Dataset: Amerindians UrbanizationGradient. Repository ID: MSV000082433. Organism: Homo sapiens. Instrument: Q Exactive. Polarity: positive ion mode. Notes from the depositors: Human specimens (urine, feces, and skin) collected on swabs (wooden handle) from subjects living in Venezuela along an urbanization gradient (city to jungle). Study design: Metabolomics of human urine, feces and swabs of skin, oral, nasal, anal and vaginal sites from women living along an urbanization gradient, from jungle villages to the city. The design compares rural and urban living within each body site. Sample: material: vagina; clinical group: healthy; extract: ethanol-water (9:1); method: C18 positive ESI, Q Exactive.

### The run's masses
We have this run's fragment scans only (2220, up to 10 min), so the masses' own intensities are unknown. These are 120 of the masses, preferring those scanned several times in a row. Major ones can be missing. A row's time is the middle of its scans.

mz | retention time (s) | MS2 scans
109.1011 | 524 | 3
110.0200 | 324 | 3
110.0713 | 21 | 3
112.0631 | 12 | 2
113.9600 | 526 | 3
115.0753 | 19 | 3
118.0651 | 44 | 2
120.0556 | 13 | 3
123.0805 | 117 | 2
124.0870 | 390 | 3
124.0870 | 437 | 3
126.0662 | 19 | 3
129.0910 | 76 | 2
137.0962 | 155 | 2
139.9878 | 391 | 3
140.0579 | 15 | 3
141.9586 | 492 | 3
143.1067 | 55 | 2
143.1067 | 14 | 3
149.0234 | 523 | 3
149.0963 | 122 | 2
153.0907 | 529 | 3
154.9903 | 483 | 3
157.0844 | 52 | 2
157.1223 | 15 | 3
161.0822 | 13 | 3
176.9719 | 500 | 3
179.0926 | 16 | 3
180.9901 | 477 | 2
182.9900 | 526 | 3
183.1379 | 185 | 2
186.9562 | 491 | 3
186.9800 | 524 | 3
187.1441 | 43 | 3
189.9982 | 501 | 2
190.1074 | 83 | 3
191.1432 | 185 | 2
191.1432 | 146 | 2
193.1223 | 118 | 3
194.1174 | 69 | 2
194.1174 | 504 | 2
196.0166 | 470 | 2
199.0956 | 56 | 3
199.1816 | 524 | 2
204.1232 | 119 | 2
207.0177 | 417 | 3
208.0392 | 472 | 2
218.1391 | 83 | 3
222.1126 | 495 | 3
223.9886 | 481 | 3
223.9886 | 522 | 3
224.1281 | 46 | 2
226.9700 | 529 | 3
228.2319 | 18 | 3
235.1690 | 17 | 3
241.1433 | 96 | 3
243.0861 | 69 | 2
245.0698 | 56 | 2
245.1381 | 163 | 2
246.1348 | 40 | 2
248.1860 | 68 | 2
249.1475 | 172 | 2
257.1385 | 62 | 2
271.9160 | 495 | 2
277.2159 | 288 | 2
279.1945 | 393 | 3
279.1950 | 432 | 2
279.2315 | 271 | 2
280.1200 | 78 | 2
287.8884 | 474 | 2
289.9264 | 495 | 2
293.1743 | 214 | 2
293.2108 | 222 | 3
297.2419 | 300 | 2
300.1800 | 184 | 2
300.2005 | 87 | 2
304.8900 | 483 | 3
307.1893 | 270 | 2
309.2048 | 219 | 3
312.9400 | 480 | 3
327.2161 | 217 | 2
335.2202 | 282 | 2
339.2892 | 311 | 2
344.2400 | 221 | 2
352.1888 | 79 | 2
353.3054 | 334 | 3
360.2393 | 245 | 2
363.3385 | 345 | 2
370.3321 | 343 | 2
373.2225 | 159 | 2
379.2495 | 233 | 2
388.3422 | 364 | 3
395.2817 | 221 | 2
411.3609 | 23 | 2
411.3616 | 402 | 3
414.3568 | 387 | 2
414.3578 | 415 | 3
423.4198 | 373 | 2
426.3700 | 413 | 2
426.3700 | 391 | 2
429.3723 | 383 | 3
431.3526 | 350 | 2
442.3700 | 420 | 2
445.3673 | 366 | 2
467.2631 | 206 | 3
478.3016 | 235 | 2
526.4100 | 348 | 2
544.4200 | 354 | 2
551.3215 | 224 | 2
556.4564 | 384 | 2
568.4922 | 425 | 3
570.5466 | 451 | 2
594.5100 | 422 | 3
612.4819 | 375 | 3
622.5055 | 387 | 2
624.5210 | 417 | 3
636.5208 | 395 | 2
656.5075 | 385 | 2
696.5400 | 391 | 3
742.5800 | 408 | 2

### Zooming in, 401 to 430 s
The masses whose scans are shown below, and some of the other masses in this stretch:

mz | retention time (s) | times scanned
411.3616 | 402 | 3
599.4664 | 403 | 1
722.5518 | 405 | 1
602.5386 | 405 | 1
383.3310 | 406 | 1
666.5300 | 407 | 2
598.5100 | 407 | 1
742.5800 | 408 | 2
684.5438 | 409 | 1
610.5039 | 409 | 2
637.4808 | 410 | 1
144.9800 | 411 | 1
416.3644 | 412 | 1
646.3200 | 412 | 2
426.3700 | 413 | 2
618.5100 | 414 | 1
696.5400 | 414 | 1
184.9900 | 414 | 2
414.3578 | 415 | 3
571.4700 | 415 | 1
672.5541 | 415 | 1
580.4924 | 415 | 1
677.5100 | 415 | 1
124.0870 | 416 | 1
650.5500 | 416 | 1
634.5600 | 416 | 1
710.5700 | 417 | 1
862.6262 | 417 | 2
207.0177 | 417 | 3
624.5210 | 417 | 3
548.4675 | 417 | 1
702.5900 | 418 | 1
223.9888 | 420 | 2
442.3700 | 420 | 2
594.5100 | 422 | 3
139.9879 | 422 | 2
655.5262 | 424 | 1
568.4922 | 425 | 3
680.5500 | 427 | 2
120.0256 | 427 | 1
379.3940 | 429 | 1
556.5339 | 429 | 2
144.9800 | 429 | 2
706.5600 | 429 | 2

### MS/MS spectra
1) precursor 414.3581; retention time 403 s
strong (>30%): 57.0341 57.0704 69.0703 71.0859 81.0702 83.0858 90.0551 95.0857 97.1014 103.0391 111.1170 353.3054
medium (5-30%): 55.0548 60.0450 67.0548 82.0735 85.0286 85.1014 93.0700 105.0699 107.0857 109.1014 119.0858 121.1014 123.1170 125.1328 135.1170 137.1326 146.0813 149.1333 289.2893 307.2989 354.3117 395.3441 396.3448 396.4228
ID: Ion formula C24H48NO4+; adduct and structure open. Confidence 0.98.
Fragment ions:
353.3054 = C22H41O3+ loss of C2H7NO
307.2989 = C21H39O+
289.2893 = C21H37+
149.1333 = C11H17+
146.0813 = C6H12NO3+
137.1326 = C10H17+
135.1170 = C10H15+
125.1328 = C9H17+
123.1170 = C9H15+
119.0858 = C9H11+
111.1170 = C8H15+
109.1014 = C8H13+
107.0857 = C8H11+
105.0699 = C8H9+
103.0391 = C4H7O3+
97.1014 = C7H13+
95.0857 = C7H11+
93.0700 = C7H9+
90.0551 = C3H8NO2+
85.1014 = C6H13+
85.0286 = C4H5O2+
83.0858 = C6H11+
81.0702 = C6H9+
71.0859 = C5H11+
69.0703 = C5H9+
67.0548 = C5H7+
60.0450 = C2H6NO+
57.0704 = C4H9+
57.0341 = C3H5O+
55.0548 = C4H7+

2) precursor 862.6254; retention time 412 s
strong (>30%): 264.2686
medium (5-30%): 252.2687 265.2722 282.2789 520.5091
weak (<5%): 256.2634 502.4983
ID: Hex2Cer 18:1;O2/16:0, C46H87NO13, [M+H]+ (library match). Double-bond positions are not determined.
Fragment ions:
520.5091 = C34H66NO2+
502.4983 = C34H64NO+
282.2789 = C18H36NO+
264.2686 = C18H34N+
256.2634 = C16H34NO+
252.2687 = C17H34N+

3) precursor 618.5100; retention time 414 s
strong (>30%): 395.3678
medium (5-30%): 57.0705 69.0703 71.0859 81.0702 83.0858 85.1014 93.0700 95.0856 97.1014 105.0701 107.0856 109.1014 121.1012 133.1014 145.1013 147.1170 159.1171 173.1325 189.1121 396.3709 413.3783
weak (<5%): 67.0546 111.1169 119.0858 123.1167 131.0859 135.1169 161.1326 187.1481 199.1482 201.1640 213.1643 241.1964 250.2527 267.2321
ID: Likely formula C38H64O5 ([M+NH4]+, ion C38H68NO5+). Confidence 0.78.
Fragment ions:
413.3783 = C29H49O+
395.3678 = C29H47+
267.2321 = C17H31O2+
189.1121 = C9H17O4+
173.1325 = C13H17+
161.1326 = C12H17+
159.1171 = C12H15+
147.1170 = C11H15+
145.1013 = C11H13+
135.1169 = C10H15+
131.0859 = C10H11+
123.1167 = C9H15+
119.0858 = C9H11+
109.1014 = C8H13+
107.0856 = C8H11+
105.0701 = C8H9+
97.1014 = C7H13+
95.0856 = C7H11+
93.0700 = C7H9+
85.1014 = C6H13+
83.0858 = C6H11+
81.0702 = C6H9+
71.0859 = C5H11+
69.0703 = C5H9+
57.0705 = C4H9+

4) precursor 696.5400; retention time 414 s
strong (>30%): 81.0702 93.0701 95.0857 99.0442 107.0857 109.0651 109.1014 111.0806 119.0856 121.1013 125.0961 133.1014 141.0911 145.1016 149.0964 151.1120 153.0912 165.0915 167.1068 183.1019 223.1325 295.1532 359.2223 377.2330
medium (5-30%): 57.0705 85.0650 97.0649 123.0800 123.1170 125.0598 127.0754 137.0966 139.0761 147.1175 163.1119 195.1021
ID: Ranked ion formulas (unconfirmed): C40H74NO8+ 0.81. If right, neutral C40H73NO8, [M+H]+. Assuming C40H74NO8+: peaks explained: 377.2330 C22H33O5+, 359.2223 C22H31O4+, 295.1532 C16H23O5+, 223.1325 C13H19O3+, 195.1021 C11H15O3+, 183.1019 C10H15O3+, 167.1068 C10H15O2+, 165.0915 C10H13O2+, 163.1119 C11H15O+, 153.0912 C9H13O2+, 151.1120 C10H15O+, 149.0964 C10H13O+, 147.1175 C11H15+, 145.1016 C11H13+, 141.0911 C8H13O2+, 139.0761 C8H11O2+, 137.0966 C9H13O+, 127.0754 C7H11O2+, 125.0598 C7H9O2+, 123.1170 C9H15+, 119.0856 C9H11+, 111.0806 C7H11O+, 109.1014 C8H13+, 109.0651 C7H9O+, 107.0857 C8H11+, 99.0442 C5H7O2+, 97.0649 C6H9O+, 95.0857 C7H11+, 93.0701 C7H9+, 85.0650 C5H9O+, 81.0702 C6H9+, 57.0705 C4H9+. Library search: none.

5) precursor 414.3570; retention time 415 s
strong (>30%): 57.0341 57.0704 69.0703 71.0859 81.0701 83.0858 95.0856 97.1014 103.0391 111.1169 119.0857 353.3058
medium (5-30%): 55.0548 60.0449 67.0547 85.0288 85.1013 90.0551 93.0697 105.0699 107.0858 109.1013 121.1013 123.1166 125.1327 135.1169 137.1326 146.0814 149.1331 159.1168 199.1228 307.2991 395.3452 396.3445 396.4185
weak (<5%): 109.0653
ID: Ion formula C24H48NO4+; adduct and structure open. Confidence 0.98.
Fragment ions:
353.3058 = C22H41O3+ loss of C2H7NO
307.2991 = C21H39O+
159.1168 = C12H15+
149.1331 = C11H17+
146.0814 = C6H12NO3+
137.1326 = C10H17+
135.1169 = C10H15+
125.1327 = C9H17+
123.1166 = C9H15+
119.0857 = C9H11+
111.1169 = C8H15+
109.1013 = C8H13+
109.0653 = C7H9O+
107.0858 = C8H11+
105.0699 = C8H9+
103.0391 = C4H7O3+
97.1014 = C7H13+
95.0856 = C7H11+
93.0697 = C7H9+
90.0551 = C3H8NO2+
85.1013 = C6H13+
85.0288 = C4H5O2+
83.0858 = C6H11+
81.0701 = C6H9+
71.0859 = C5H11+
69.0703 = C5H9+
67.0547 = C5H7+
60.0449 = C2H6NO+
57.0704 = C4H9+
57.0341 = C3H5O+
55.0548 = C4H7+

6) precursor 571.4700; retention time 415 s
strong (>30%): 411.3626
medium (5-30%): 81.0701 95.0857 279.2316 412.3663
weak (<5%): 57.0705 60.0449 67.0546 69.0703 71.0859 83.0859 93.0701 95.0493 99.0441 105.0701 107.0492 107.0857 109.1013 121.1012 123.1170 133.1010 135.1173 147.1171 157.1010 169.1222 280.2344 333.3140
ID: Fragments with one fitting formula: 95.0857 C7H11+, 81.0701 C6H9+. Ranked ion formulas (unconfirmed): C37H63O4+ 0.21. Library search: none.

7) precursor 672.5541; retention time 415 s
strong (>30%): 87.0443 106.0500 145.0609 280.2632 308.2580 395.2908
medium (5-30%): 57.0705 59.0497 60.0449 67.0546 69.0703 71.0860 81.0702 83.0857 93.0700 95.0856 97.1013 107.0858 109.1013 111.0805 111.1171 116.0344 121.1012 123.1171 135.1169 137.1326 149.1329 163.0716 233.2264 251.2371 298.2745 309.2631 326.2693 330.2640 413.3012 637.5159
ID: Tentatively CC(C)CCCCCCCCCCCC(=O)OC(CCCCCCCCCCCC(C)C)CC(=O)NCC(=O)NC(CO)C(=O)O or a related isomer (C37H70N2O7, [M+NH4]+). Confidence 0.52.
Ranked candidates for C37H70N2O7 [M+NH4]+:
CC(C)CCCCCCCCCCCC(=O)OC(CCCCCCCCCCCC(C)C)CC(=O)NCC(=O)NC(CO)C(=O)O, p=20%
something else, p=80%
Fragment ions:
637.5159 = C37H69N2O6+ loss of H2O + NH3
413.3012 = C22H41N2O5+
330.2640 = C18H36NO4+
326.2693 = C19H36NO3+
308.2580 = C19H34NO2+
298.2745 = C18H36NO2+
280.2632 = C18H34NO+
251.2371 = C17H31O+
233.2264 = C17H29+
163.0716 = C5H11N2O4+
149.1329 = C11H17+
145.0609 = C5H9N2O3+
137.1326 = C10H17+
135.1169 = C10H15+
123.1171 = C9H15+
116.0344 = C4H6NO3+
111.1171 = C8H15+
111.0805 = C7H11O+
109.1013 = C8H13+
107.0858 = C8H11+
106.0500 = C3H8NO3+
97.1013 = C7H13+
95.0856 = C7H11+
93.0700 = C7H9+
87.0443 = C4H7O2+
83.0857 = C6H11+
81.0702 = C6H9+
71.0860 = C5H11+
69.0703 = C5H9+
67.0546 = C5H7+
60.0449 = C2H6NO+
59.0497 = C3H7O+
57.0705 = C4H9+

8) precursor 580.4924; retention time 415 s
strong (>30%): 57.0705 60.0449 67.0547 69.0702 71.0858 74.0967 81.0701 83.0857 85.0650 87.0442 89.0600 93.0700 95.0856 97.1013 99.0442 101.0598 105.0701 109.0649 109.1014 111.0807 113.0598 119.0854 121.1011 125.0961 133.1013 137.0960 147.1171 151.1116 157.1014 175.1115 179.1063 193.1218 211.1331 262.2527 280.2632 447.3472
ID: Ranked ion formulas (unconfirmed): C35H66NO5+ 0.82. Assuming C35H66NO5+: fragments: 280.2632 C18H34NO+, 262.2527 C18H32N+, 211.1331 C12H19O3+, 193.1218 C12H17O2+, 179.1063 C11H15O2+, 175.1115 C12H15O+, 157.1014 C12H13+, 151.1116 C10H15O+, 147.1171 C11H15+, 137.0960 C9H13O+, 119.0854 C9H11+, 113.0598 C6H9O2+, 111.0807 C7H11O+, 109.1014 C8H13+, 109.0649 C7H9O+, 105.0701 C8H9+, 101.0598 C5H9O2+, 99.0442 C5H7O2+, 97.1013 C7H13+, 95.0856 C7H11+, 93.0700 C7H9+, 87.0442 C4H7O2+, 85.0650 C5H9O+, 83.0857 C6H11+, 81.0701 C6H9+, 71.0858 C5H11+, 69.0702 C5H9+, 67.0547 C5H7+, 57.0705 C4H9+. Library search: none.

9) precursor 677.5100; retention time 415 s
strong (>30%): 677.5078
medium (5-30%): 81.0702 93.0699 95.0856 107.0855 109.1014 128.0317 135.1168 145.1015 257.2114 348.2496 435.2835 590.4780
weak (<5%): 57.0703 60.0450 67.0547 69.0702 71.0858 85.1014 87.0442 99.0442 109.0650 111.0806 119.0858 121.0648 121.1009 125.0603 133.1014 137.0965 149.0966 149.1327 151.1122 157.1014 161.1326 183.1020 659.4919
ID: Comes out with scan 7, and together they fit one molecule, C37H70N2O7, as [M+NH4]+ there and [M+Na]+ here. Tentatively CC(C)CCCCCCCCCCCC(=O)OC(CCCCCCCCCCCC(C)C)CC(=O)NCC(=O)NC(CO)C(=O)O or a related isomer (C37H70N2O7, [M+Na]+). Confidence 0.50.
Ranked candidates for C37H70N2O7 [M+Na]+:
CC(C)CCCCCCCCCCCC(=O)OC(CCCCCCCCCCCC(C)C)CC(=O)NCC(=O)NC(CO)C(=O)O, p=34%
NAGlySer 15:0/17:0, CCCCCCCCCCCCCCC(=O)OC(CCCCCCCC)CCCCCCCC(=O)NCC(=O)NC(CO)C(=O)O, p=8%
CCCC(C)CCCCCCCCCC(CC(=O)NCC(=O)NC(CO)C(=O)O)OC(=O)CCCCCCCCCCCC(C)C, p=4%
something else, p=54%
Fragment ions:
677.5078 = C37H70N2NaO7+ precursor
435.2835 = C22H40N2NaO5+
257.2114 = C15H29O3+
183.1020 = C10H15O3+
161.1326 = C12H17+
157.1014 = C12H13+
151.1122 = C10H15O+
149.1327 = C11H17+
149.0966 = C10H13O+
145.1015 = C11H13+
137.0965 = C9H13O+
135.1168 = C10H15+
128.0317 = C3H7NNaO3+
125.0603 = C7H9O2+
121.0648 = C8H9O+
119.0858 = C9H11+
111.0806 = C7H11O+
109.1014 = C8H13+
109.0650 = C7H9O+
107.0855 = C8H11+
99.0442 = C5H7O2+
95.0856 = C7H11+
93.0699 = C7H9+
87.0442 = C4H7O2+
85.1014 = C6H13+
81.0702 = C6H9+
71.0858 = C5H11+
69.0702 = C5H9+
67.0547 = C5H7+
60.0450 = C2H6NO+
57.0703 = C4H9+

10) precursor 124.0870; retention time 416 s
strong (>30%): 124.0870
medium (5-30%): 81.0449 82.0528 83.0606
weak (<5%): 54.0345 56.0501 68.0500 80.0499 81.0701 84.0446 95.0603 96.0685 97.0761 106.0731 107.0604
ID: Ion formula C6H10N3+; adduct and structure open. Confidence 1.00.
Fragment ions:
124.0870 = C6H10N3+ precursor
107.0604 = C6H7N2+ loss of NH3
97.0761 = C5H9N2+ loss of HCN
95.0603 = C5H7N2+ loss of CH3N
83.0606 = C4H7N2+ loss of C2H3N
81.0449 = C4H5N2+ loss of C2H5N
68.0500 = C4H6N+ loss of C2H4N2
56.0501 = C3H6N+ loss of C3H4N2
54.0345 = C3H4N+ loss of C3H6N2

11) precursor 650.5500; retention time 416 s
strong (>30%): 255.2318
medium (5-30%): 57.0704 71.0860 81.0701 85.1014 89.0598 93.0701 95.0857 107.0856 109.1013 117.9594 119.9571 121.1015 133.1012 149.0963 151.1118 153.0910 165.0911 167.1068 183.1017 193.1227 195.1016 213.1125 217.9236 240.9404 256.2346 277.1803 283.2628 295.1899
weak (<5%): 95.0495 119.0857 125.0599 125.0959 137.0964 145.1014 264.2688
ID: Ranked ion formulas (unconfirmed): C43H72NO3+ 0.70. Assuming C43H72NO3+: assigned product ions: 283.2628 C18H35O2+, 277.1803 C17H25O3+, 264.2688 C18H34N+, 255.2318 C16H31O2+, 195.1016 C11H15O3+, 193.1227 C12H17O2+, 183.1017 C10H15O3+, 167.1068 C10H15O2+, 165.0911 C10H13O2+, 153.0910 C9H13O2+, 151.1118 C10H15O+, 149.0963 C10H13O+, 145.1014 C11H13+, 137.0964 C9H13O+, 125.0599 C7H9O2+, 119.0857 C9H11+, 109.1013 C8H13+, 107.0856 C8H11+, 95.0857 C7H11+, 95.0495 C6H7O+, 93.0701 C7H9+, 85.1014 C6H13+, 81.0701 C6H9+, 71.0860 C5H11+, 57.0704 C4H9+. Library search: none.

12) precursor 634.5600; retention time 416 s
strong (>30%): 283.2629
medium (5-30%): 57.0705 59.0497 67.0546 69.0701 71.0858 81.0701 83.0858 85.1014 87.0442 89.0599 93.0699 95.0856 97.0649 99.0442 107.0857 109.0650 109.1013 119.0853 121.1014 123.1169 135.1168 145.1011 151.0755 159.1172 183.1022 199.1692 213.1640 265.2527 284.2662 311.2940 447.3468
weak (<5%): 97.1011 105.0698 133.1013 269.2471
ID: Fragments with one fitting formula: 159.1172 C12H15+, 145.1011 C11H13+, 135.1168 C10H15+, 123.1169 C9H15+, 119.0853 C9H11+, 109.1013 C8H13+, 109.0650 C7H9O+, 107.0857 C8H11+, 99.0442 C5H7O2+, 97.0649 C6H9O+, 95.0856 C7H11+, 93.0699 C7H9+, 89.0599 C4H9O2+, 87.0442 C4H7O2+, 85.1014 C6H13+, 83.0858 C6H11+, 81.0701 C6H9+, 71.0858 C5H11+, 69.0701 C5H9+, 67.0546 C5H7+, 59.0497 C3H7O+, 57.0705 C4H9+. Ranked ion formulas (unconfirmed): C36H76NO7+ 0.31. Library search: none.

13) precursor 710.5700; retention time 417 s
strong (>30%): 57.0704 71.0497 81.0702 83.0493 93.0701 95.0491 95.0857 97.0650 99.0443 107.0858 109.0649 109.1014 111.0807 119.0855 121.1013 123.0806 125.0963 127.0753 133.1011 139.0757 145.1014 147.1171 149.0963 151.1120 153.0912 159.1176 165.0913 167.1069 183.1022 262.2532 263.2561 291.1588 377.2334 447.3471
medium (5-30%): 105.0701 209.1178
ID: Fragments with one fitting formula: 159.1176 C12H15+, 151.1120 C10H15O+, 149.0963 C10H13O+, 147.1171 C11H15+, 145.1014 C11H13+, 119.0855 C9H11+, 111.0807 C7H11O+, 109.1014 C8H13+, 109.0649 C7H9O+, 107.0858 C8H11+, 105.0701 C8H9+, 99.0443 C5H7O2+, 97.0650 C6H9O+, 95.0857 C7H11+, 95.0491 C6H7O+, 93.0701 C7H9+, 83.0493 C5H7O+, 81.0702 C6H9+, 71.0497 C4H7O+, 57.0704 C4H9+. Ranked ion formulas (unconfirmed): C45H76NO5+ 0.32. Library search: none.

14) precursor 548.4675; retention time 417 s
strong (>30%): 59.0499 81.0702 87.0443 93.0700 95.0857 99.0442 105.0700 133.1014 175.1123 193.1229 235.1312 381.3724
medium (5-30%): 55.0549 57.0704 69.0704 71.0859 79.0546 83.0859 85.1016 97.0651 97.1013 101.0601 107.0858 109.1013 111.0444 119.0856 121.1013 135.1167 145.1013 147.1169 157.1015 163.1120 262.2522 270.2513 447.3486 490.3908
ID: Fragments with one fitting formula: 163.1120 C11H15O+, 157.1015 C12H13+, 147.1169 C11H15+, 145.1013 C11H13+, 135.1167 C10H15+, 119.0856 C9H11+, 111.0444 C6H7O2+, 109.1013 C8H13+, 107.0858 C8H11+, 105.0700 C8H9+, 101.0601 C5H9O2+, 99.0442 C5H7O2+, 97.1013 C7H13+, 97.0651 C6H9O+, 95.0857 C7H11+, 93.0700 C7H9+, 87.0443 C4H7O2+, 85.1016 C6H13+, 83.0859 C6H11+, 81.0702 C6H9+, 79.0546 C6H7+, 71.0859 C5H11+, 69.0704 C5H9+, 59.0499 C3H7O+, 57.0704 C4H9+, 55.0549 C4H7+. Formula: undetermined. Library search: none.

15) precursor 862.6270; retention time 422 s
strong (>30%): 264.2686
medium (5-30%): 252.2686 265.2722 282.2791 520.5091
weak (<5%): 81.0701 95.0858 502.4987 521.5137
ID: [M+H]+ of Hex2Cer 18:1;O2/16:0, C46H87NO13; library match, given at the level the spectrum supports. Double-bond positions are not determined.
Fragment ions:
520.5091 = C34H66NO2+
502.4987 = C34H64NO+
282.2791 = C18H36NO+
264.2686 = C18H34N+
252.2686 = C17H34N+
95.0858 = C7H11+

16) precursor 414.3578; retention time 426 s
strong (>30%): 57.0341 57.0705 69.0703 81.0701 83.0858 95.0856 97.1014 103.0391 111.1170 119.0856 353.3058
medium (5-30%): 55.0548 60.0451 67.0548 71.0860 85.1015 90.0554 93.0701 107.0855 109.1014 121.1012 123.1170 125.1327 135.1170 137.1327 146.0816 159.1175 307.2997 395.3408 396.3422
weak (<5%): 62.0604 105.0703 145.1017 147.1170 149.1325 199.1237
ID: Ion formula C24H48NO4+; adduct and structure open. Confidence 0.98.
Fragment ions:
353.3058 = C22H41O3+ loss of C2H7NO
307.2997 = C21H39O+
159.1175 = C12H15+
149.1325 = C11H17+
147.1170 = C11H15+
146.0816 = C6H12NO3+
145.1017 = C11H13+
137.1327 = C10H17+
135.1170 = C10H15+
125.1327 = C9H17+
123.1170 = C9H15+
119.0856 = C9H11+
111.1170 = C8H15+
109.1014 = C8H13+
107.0855 = C8H11+
105.0703 = C8H9+
103.0391 = C4H7O3+
97.1014 = C7H13+
95.0856 = C7H11+
93.0701 = C7H9+
90.0554 = C3H8NO2+
85.1015 = C6H13+
83.0858 = C6H11+
81.0701 = C6H9+
71.0860 = C5H11+
69.0703 = C5H9+
67.0548 = C5H7+
60.0451 = C2H6NO+
57.0705 = C4H9+
57.0341 = C3H5O+
55.0548 = C4H7+

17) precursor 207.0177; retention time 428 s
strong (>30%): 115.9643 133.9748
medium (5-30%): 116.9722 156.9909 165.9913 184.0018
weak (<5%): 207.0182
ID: Likely inorganic or metal-containing ion. A better scan would help confirm this. Confidence 0.78.

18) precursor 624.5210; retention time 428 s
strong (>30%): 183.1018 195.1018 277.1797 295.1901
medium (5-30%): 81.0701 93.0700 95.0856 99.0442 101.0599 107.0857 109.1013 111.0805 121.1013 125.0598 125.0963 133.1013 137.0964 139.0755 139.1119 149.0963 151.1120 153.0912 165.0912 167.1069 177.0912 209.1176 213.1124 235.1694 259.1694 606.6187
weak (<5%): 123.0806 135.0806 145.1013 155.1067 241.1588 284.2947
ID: Tentative composition C37H70NO6+. Confidence 0.52.
Fragment ions:
295.1901 = C17H27O4+
284.2947 = C18H38NO+
277.1797 = C17H25O3+
259.1694 = C17H23O2+
241.1588 = C17H21O+
235.1694 = C15H23O2+
213.1124 = C11H17O4+
209.1176 = C12H17O3+
195.1018 = C11H15O3+
183.1018 = C10H15O3+
177.0912 = C11H13O2+
167.1069 = C10H15O2+
165.0912 = C10H13O2+
155.1067 = C9H15O2+
153.0912 = C9H13O2+
151.1120 = C10H15O+
149.0963 = C10H13O+
145.1013 = C11H13+
139.1119 = C9H15O+
139.0755 = C8H11O2+
137.0964 = C9H13O+
135.0806 = C9H11O+
125.0598 = C7H9O2+
111.0805 = C7H11O+
109.1013 = C8H13+
107.0857 = C8H11+
101.0599 = C5H9O2+
99.0442 = C5H7O2+
95.0856 = C7H11+
93.0700 = C7H9+
81.0701 = C6H9+

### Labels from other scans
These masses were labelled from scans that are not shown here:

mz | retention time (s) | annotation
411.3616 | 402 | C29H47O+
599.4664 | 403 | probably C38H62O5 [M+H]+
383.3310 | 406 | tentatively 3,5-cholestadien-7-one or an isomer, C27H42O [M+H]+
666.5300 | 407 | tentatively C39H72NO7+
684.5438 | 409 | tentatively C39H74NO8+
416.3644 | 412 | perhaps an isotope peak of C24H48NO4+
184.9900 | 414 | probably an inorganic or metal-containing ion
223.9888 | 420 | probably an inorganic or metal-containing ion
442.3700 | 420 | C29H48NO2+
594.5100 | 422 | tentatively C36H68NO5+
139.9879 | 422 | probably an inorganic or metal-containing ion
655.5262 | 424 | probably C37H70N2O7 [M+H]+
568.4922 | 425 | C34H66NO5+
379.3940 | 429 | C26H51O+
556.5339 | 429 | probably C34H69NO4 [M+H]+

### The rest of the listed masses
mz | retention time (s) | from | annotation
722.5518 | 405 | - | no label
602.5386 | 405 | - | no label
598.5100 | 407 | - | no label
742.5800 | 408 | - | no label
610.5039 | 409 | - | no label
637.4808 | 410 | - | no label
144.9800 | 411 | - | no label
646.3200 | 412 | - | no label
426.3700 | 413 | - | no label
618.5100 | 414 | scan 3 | probably C38H64O5 [M+NH4]+
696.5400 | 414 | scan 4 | no label
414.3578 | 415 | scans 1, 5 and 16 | C24H48NO4+
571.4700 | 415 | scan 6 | no label
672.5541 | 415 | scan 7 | tentatively CC(C)CCCCCCCCCCCC(=O)OC(CCCCCCCCCCCC(C)C)CC(=O)NCC(=O)NC(CO)C(=O)O or an isomer, C37H70N2O7 [M+NH4]+
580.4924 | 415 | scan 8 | no label
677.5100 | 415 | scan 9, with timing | probably [M+Na]+ of the molecule that gives 672.5541 (C37H70N2O7)
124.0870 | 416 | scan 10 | C6H10N3+
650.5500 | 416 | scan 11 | no label
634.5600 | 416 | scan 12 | no label
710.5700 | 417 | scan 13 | no label
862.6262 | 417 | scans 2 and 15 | putatively Hex2Cer 18:1;O2/16:0, C46H87NO13 [M+H]+
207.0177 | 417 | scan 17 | probably an inorganic or metal-containing ion
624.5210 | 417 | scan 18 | tentatively C37H70NO6+
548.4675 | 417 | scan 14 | no label
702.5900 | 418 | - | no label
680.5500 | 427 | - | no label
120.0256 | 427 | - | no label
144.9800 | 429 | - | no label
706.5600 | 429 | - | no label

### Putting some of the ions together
- At 415 s, 2 masses probably come from one molecule, tentatively CC(C)CCCCCCCCCCCC(=O)OC(CCCCCCCCCCCC(C)C)CC(=O)NCC(=O)NC(CO)C(=O)O or an isomer (C37H70N2O7): 672.5541 [M+NH4]+ and 677.5100 [M+Na]+.